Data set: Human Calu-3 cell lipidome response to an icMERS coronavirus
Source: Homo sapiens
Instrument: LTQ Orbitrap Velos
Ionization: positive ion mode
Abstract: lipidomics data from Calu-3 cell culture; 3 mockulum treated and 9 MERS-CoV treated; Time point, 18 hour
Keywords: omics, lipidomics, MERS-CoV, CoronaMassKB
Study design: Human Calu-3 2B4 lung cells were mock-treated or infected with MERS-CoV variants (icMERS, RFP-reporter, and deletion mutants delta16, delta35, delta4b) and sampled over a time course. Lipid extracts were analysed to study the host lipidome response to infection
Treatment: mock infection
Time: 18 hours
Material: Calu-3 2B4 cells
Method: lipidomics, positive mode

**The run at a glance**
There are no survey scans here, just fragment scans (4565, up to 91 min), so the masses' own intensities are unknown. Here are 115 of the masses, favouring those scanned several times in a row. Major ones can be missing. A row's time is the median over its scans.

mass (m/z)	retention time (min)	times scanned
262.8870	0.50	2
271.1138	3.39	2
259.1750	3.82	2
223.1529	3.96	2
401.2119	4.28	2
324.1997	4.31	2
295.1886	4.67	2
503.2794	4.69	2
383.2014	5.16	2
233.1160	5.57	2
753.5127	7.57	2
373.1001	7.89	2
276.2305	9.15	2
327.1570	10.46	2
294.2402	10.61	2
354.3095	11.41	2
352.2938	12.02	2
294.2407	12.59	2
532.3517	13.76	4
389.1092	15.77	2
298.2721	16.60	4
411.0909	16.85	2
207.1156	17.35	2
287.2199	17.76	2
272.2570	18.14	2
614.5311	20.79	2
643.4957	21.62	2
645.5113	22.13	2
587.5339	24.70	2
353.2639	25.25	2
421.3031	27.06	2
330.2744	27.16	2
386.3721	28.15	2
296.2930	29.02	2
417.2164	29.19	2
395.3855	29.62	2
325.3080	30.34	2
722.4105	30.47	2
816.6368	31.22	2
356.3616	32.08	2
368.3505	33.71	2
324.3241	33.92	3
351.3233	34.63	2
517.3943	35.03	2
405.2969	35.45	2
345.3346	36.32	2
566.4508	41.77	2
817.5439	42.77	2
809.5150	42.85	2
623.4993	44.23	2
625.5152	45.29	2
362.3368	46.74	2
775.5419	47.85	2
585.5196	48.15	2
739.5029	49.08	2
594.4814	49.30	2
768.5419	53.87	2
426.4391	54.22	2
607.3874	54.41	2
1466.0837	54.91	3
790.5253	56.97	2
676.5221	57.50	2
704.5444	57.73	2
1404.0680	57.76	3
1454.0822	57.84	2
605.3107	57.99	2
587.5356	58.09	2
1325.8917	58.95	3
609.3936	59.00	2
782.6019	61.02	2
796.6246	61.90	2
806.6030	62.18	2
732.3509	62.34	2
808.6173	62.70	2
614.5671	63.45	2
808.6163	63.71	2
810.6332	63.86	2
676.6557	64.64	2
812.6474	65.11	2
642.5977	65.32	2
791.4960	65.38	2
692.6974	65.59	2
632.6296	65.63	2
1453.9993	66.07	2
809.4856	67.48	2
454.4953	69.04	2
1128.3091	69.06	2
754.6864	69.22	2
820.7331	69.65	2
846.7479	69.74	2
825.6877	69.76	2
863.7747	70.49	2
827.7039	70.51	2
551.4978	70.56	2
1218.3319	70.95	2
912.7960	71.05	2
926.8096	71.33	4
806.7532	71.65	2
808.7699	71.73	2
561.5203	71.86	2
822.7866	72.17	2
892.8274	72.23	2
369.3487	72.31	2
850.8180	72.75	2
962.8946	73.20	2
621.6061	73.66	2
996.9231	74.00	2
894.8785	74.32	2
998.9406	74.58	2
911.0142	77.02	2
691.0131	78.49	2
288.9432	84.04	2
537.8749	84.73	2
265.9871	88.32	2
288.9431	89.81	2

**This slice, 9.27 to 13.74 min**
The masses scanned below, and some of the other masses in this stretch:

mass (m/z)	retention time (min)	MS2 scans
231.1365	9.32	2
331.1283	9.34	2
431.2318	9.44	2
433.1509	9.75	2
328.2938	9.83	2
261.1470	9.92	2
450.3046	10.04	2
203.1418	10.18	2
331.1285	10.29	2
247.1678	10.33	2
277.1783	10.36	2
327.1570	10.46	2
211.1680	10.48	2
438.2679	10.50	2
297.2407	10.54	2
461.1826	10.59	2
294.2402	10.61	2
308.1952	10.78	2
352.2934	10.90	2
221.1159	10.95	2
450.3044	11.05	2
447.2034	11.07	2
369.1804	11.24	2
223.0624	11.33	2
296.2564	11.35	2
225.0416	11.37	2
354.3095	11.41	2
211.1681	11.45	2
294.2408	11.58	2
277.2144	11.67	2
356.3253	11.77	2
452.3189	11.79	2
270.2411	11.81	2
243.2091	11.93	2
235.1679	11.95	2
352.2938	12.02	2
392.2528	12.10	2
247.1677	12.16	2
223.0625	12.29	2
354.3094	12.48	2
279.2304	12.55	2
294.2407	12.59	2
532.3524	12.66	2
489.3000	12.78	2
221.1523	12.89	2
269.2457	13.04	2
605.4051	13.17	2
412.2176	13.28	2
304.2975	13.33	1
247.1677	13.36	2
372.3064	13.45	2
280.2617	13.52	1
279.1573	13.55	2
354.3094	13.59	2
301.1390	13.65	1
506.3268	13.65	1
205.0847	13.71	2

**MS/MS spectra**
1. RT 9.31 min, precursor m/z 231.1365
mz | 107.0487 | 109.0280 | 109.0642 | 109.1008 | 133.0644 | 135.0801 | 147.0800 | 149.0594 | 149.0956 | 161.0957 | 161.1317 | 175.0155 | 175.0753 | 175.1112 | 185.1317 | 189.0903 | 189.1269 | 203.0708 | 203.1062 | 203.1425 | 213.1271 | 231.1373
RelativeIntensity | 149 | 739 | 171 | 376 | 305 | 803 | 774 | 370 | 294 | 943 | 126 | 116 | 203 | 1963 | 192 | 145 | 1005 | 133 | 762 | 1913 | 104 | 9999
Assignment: Ion formula C15H19O2+; adduct and structure open. (p = 1.00)

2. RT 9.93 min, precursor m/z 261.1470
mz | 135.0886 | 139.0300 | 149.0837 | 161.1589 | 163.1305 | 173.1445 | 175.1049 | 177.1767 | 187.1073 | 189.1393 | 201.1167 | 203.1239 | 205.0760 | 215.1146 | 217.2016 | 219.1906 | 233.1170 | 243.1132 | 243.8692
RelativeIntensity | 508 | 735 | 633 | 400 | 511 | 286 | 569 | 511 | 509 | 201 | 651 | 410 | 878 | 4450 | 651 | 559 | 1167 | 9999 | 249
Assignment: Ion formula C16H21O3+; adduct and structure open. This scan alone may not settle the call. Some main peaks are unassigned, so the spectrum may be mixed.

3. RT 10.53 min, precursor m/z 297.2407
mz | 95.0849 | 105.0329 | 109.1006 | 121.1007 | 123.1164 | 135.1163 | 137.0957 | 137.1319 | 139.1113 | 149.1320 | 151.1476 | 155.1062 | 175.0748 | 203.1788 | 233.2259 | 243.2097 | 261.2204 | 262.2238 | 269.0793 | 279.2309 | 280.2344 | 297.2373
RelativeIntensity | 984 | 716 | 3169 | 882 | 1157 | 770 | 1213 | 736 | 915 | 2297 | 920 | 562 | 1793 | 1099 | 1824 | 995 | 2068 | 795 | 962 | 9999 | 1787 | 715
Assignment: Assigned ions: 279.2309 C18H31O2+, 261.2204 C18H29O+, 233.2259 C17H29+, 149.1320 C11H17+, 137.0957 C9H13O+, 109.1006 C8H13+. Ion formula C18H33O3+; adduct and structure open. (p = 1.00)

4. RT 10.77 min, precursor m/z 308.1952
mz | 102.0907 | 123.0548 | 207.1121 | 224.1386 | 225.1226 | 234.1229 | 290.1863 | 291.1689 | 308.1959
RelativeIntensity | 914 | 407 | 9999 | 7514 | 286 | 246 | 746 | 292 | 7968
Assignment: Ion C16H26N3O3+, likely [M+H]+ of C16H25N3O3; structure open. (p = 0.98)

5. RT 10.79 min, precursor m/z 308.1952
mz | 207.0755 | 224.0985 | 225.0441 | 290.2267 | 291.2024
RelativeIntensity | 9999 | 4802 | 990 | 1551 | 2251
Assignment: Ion C16H26N3O3+, likely [M+H]+ of C16H25N3O3; structure open. (p = 0.93)

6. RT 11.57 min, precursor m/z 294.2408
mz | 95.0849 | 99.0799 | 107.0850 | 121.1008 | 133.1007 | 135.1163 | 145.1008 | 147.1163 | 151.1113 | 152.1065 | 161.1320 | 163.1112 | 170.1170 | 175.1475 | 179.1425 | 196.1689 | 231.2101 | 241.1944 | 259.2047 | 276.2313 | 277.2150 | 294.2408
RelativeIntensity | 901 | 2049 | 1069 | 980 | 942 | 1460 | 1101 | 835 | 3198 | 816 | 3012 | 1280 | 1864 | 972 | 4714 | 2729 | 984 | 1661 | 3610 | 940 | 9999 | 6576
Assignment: Assigned product ions: 277.2150 C18H29O2+, 259.2047 C18H27O+, 179.1425 C12H19O+. Ion formula C18H32NO2+; adduct and structure open. (p = 1.00)

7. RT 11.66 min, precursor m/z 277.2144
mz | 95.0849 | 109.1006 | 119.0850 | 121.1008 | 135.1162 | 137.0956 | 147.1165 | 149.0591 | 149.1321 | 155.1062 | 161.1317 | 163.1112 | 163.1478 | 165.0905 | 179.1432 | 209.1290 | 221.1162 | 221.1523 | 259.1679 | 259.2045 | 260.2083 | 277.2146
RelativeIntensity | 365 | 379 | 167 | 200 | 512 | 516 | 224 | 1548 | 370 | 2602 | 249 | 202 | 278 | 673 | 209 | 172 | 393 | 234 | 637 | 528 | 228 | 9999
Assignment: Fragments: 165.0905 C10H13O2+, 155.1062 C9H15O2+, 149.0591 C9H9O2+. Ion formula C18H29O2+; adduct and structure open. (p = 1.00)

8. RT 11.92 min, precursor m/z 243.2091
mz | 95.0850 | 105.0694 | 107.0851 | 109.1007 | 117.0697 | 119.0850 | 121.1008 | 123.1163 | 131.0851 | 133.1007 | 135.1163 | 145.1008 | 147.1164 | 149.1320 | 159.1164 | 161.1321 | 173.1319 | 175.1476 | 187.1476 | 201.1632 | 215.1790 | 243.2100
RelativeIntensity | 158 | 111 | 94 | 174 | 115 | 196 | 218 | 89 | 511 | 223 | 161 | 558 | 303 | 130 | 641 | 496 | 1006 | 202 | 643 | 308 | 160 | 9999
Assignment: Assigned product ions: 187.1476 C14H19+, 173.1319 C13H17+, 159.1164 C12H15+, 145.1008 C11H13+. Ion formula C18H27+; adduct and structure open. (p = 1.00).
Possible structures for C18H28O [M+H-H2O]+ (probability):
  0.04 CCC=CCC=CCC=CC=CC(O)CC=CCC (in silico)
  0.03 CCC=CCC=CC=CC(O)CC=CCC=CCC (in silico)
  0.03 CCC=CCC=CCC=CCC=CC=CC(O)CC (in silico)
  0.90 none of these

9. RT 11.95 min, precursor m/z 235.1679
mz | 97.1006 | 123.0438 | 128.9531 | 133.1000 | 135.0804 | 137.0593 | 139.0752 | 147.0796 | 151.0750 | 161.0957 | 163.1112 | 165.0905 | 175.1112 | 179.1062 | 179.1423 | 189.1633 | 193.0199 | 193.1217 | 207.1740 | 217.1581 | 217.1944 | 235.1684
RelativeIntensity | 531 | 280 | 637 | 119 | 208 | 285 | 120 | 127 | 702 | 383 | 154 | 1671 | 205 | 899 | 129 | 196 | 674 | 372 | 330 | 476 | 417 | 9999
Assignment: Ion formula C15H23O2+; adduct and structure open. (p = 1.00)

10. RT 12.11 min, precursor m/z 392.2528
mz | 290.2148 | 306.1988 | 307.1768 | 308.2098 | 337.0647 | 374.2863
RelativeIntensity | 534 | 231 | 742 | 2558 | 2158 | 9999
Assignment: Ion formula C21H34N3O4+; adduct and structure open. This scan alone may not settle the call. Some main peaks are unassigned, so the spectrum may be mixed.

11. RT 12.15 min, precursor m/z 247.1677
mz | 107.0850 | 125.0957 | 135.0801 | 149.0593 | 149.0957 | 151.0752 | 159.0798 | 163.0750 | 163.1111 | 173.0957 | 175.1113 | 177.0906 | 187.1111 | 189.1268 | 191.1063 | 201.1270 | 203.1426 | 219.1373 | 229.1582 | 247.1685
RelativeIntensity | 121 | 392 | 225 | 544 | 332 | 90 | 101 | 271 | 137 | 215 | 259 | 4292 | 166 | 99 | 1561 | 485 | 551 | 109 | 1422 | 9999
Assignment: Fragments: 229.1582 C16H21O+, 203.1426 C14H19O+, 201.1270 C14H17O+, 191.1063 C12H15O2+, 177.0906 C11H13O2+, 149.0593 C9H9O2+. Ion formula C16H23O2+; adduct and structure open. (p = 1.00)

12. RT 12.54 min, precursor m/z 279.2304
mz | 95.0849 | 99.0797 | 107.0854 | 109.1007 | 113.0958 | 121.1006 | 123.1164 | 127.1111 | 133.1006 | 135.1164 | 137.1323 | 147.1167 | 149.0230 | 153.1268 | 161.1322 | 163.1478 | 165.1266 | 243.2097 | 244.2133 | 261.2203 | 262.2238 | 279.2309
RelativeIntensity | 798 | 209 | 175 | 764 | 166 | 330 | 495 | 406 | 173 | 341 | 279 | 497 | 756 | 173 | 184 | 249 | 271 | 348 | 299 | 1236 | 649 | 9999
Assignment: Assigned product ions: 261.2203 C18H29O+, 95.0849 C7H11+. Ion formula C18H31O2+; adduct and structure open. (p = 1.00) Likely class: Fatty Acyls.

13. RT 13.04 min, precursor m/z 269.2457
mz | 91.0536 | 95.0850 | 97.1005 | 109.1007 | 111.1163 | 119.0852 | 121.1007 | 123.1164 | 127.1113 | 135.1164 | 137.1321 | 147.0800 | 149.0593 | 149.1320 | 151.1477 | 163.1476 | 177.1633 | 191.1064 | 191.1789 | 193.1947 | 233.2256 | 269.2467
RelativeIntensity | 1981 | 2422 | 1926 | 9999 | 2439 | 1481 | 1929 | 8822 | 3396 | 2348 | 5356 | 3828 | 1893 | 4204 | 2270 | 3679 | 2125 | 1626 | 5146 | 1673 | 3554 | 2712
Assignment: Fragment formulas: 123.1164 C9H15+, 109.1007 C8H13+. Ion formula C17H33O2+; adduct and structure open. (p = 1.00)

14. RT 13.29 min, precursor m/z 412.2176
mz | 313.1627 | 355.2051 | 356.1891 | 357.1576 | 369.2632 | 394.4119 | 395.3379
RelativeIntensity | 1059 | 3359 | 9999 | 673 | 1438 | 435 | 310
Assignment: Best ion formula, uncertain: C21H31N3NaO4+. Another ion of the same compound would help confirm this.

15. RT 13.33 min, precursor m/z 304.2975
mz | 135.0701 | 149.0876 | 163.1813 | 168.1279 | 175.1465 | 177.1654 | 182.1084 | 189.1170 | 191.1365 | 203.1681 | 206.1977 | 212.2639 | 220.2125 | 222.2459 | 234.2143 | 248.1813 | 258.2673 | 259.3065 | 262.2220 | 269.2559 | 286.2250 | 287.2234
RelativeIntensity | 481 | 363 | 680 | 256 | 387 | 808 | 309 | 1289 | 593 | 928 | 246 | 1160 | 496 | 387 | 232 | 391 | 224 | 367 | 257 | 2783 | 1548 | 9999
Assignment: Ion formula C21H38N+; adduct and structure open. This scan alone may not settle the call. Some main peaks are unassigned, so the spectrum may be mixed.

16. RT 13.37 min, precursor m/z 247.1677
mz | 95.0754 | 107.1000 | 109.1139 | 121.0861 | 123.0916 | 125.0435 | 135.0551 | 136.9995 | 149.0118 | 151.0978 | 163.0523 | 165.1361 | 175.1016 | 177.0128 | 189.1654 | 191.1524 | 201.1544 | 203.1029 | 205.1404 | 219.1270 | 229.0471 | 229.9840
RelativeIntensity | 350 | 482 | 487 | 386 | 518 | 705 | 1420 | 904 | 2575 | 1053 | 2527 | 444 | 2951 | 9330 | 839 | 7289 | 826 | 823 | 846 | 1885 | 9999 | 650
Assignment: Ion formula C16H23O2+; adduct and structure open. This scan alone may not settle the call. Some main peaks are unassigned, so the spectrum may be mixed.

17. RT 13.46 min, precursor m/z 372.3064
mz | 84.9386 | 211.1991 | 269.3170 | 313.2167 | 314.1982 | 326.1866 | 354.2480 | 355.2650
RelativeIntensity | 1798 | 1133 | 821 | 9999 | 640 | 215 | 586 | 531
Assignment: Ion formula C21H42NO4+; adduct and structure open. This scan alone may not settle the call. Some main peaks are unassigned, so the spectrum may be mixed.

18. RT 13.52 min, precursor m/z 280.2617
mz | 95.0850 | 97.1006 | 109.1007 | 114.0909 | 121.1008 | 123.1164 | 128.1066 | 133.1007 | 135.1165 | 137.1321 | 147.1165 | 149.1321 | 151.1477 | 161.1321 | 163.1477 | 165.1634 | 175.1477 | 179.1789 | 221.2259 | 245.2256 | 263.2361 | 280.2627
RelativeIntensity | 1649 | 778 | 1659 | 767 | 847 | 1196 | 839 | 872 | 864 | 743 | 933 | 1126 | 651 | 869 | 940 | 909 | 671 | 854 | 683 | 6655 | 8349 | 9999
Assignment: Fragment formulas: 263.2361 C18H31O+, 245.2256 C18H29+, 109.1007 C8H13+. Probably FA 18:2 amide, C18H33NO, as [M+H]+. (p = 0.71)

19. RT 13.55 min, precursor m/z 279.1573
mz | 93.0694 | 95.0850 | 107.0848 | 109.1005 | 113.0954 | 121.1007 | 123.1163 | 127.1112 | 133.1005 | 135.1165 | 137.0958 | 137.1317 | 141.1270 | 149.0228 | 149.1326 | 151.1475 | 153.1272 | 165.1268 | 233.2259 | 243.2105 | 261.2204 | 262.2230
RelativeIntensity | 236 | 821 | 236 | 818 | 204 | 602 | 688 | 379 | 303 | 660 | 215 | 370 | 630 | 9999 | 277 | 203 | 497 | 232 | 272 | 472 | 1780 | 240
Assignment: Assigned product ions: 149.0228 C8H5O3+, 109.1005 C8H13+, 95.0850 C7H11+. Ion C16H23O4+, likely [M+H]+ of C16H22O4; structure open. (p = 0.91) Likely class: Benzene and substituted derivatives.

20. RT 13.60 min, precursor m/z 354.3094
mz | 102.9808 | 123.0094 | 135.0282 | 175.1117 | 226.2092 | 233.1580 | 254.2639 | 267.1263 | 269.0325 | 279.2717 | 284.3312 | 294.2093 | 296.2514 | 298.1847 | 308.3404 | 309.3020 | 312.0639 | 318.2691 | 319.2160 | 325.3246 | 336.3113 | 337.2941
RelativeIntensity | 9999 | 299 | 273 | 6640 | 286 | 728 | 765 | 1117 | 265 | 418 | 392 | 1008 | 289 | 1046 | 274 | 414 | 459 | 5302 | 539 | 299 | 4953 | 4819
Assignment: Reads as siloxane background ion. This scan alone may not settle the call. (p = 0.93)

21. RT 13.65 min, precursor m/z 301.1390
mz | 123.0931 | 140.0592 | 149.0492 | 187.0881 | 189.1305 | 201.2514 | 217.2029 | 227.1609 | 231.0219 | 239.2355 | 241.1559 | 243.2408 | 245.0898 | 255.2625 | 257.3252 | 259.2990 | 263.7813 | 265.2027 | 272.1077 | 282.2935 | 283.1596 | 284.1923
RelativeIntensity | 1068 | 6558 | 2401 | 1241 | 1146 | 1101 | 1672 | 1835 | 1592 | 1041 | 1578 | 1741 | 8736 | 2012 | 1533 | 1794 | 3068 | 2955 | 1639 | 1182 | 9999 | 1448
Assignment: Ion formula C16H22NaO4+; adduct and structure open. This scan alone may not settle the call. Some main peaks are unassigned, so the spectrum may be mixed.

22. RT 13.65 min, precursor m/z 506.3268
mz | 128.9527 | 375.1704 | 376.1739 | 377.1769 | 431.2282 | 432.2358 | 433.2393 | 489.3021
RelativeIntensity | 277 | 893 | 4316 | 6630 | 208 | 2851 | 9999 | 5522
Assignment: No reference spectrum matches. Candidate ion formulas, none certain: C29H48NO4S+, score 0.59. Precursor loses NH3 to 489.3021.

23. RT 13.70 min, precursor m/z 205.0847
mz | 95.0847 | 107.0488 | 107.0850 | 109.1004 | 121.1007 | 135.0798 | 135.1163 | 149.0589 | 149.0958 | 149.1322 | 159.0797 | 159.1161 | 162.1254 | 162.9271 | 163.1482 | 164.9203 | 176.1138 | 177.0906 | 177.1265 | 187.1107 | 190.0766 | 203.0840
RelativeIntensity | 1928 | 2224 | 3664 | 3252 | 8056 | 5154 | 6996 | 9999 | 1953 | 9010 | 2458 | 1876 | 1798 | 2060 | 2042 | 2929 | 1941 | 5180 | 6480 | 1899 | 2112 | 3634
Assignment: Fragments: 177.0906 C11H13O2+, 159.0797 C11H11O+, 149.0589 C9H9O2+, 135.0798 C9H11O+, 121.1007 C9H13+, 107.0850 C8H11+. Best ion formula, uncertain: C12H13O3+.

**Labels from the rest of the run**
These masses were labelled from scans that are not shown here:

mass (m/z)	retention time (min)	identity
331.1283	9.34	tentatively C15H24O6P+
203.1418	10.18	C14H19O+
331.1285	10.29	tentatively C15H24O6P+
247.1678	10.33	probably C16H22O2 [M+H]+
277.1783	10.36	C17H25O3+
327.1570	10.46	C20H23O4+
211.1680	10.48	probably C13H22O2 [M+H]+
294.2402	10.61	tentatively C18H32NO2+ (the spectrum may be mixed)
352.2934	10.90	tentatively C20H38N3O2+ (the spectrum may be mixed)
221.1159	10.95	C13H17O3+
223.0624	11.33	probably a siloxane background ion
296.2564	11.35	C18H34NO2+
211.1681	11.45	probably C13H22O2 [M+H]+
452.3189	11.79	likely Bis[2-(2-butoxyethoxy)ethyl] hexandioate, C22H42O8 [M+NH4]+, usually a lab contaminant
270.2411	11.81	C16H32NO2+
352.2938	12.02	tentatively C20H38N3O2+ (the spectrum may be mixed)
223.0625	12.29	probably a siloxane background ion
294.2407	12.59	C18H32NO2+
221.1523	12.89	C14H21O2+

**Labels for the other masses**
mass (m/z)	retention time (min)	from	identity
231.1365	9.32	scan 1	C15H19O2+
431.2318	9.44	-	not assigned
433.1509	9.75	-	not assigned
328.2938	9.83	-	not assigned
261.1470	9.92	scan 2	probably C16H21O3+ (the spectrum may be mixed)
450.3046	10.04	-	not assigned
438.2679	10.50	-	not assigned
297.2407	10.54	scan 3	C18H33O3+
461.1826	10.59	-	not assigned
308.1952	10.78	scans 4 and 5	probably C16H25N3O3 [M+H]+
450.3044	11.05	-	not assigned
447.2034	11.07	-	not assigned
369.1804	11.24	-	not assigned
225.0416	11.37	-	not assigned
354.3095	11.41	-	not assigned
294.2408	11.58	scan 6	C18H32NO2+
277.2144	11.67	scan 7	C18H29O2+
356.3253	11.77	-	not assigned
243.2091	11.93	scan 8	C18H27+
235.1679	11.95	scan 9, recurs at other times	C15H23O2+ (perhaps background, or a peak's tail)
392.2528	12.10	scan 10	probably C21H34N3O4+ (the spectrum may be mixed)
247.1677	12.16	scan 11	C16H23O2+
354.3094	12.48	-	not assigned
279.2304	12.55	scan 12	C18H31O2+
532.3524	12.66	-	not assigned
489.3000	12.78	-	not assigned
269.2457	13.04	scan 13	C17H33O2+
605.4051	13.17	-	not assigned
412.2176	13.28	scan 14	tentatively C21H31N3NaO4+
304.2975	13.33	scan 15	probably C21H38N+ (the spectrum may be mixed)
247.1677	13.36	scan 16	probably C16H23O2+ (the spectrum may be mixed)
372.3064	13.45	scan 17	probably C21H42NO4+ (the spectrum may be mixed)
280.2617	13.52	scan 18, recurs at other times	likely FA 18:2 amide, C18H33NO [M+H]+ (perhaps background, or a peak's tail)
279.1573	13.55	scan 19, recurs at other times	probably C16H22O4 [M+H]+ (perhaps background, or a peak's tail)
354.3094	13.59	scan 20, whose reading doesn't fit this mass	not assigned
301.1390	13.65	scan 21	probably C16H22NaO4+ (the spectrum may be mixed)
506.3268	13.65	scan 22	not assigned
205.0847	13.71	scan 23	tentatively C12H13O3+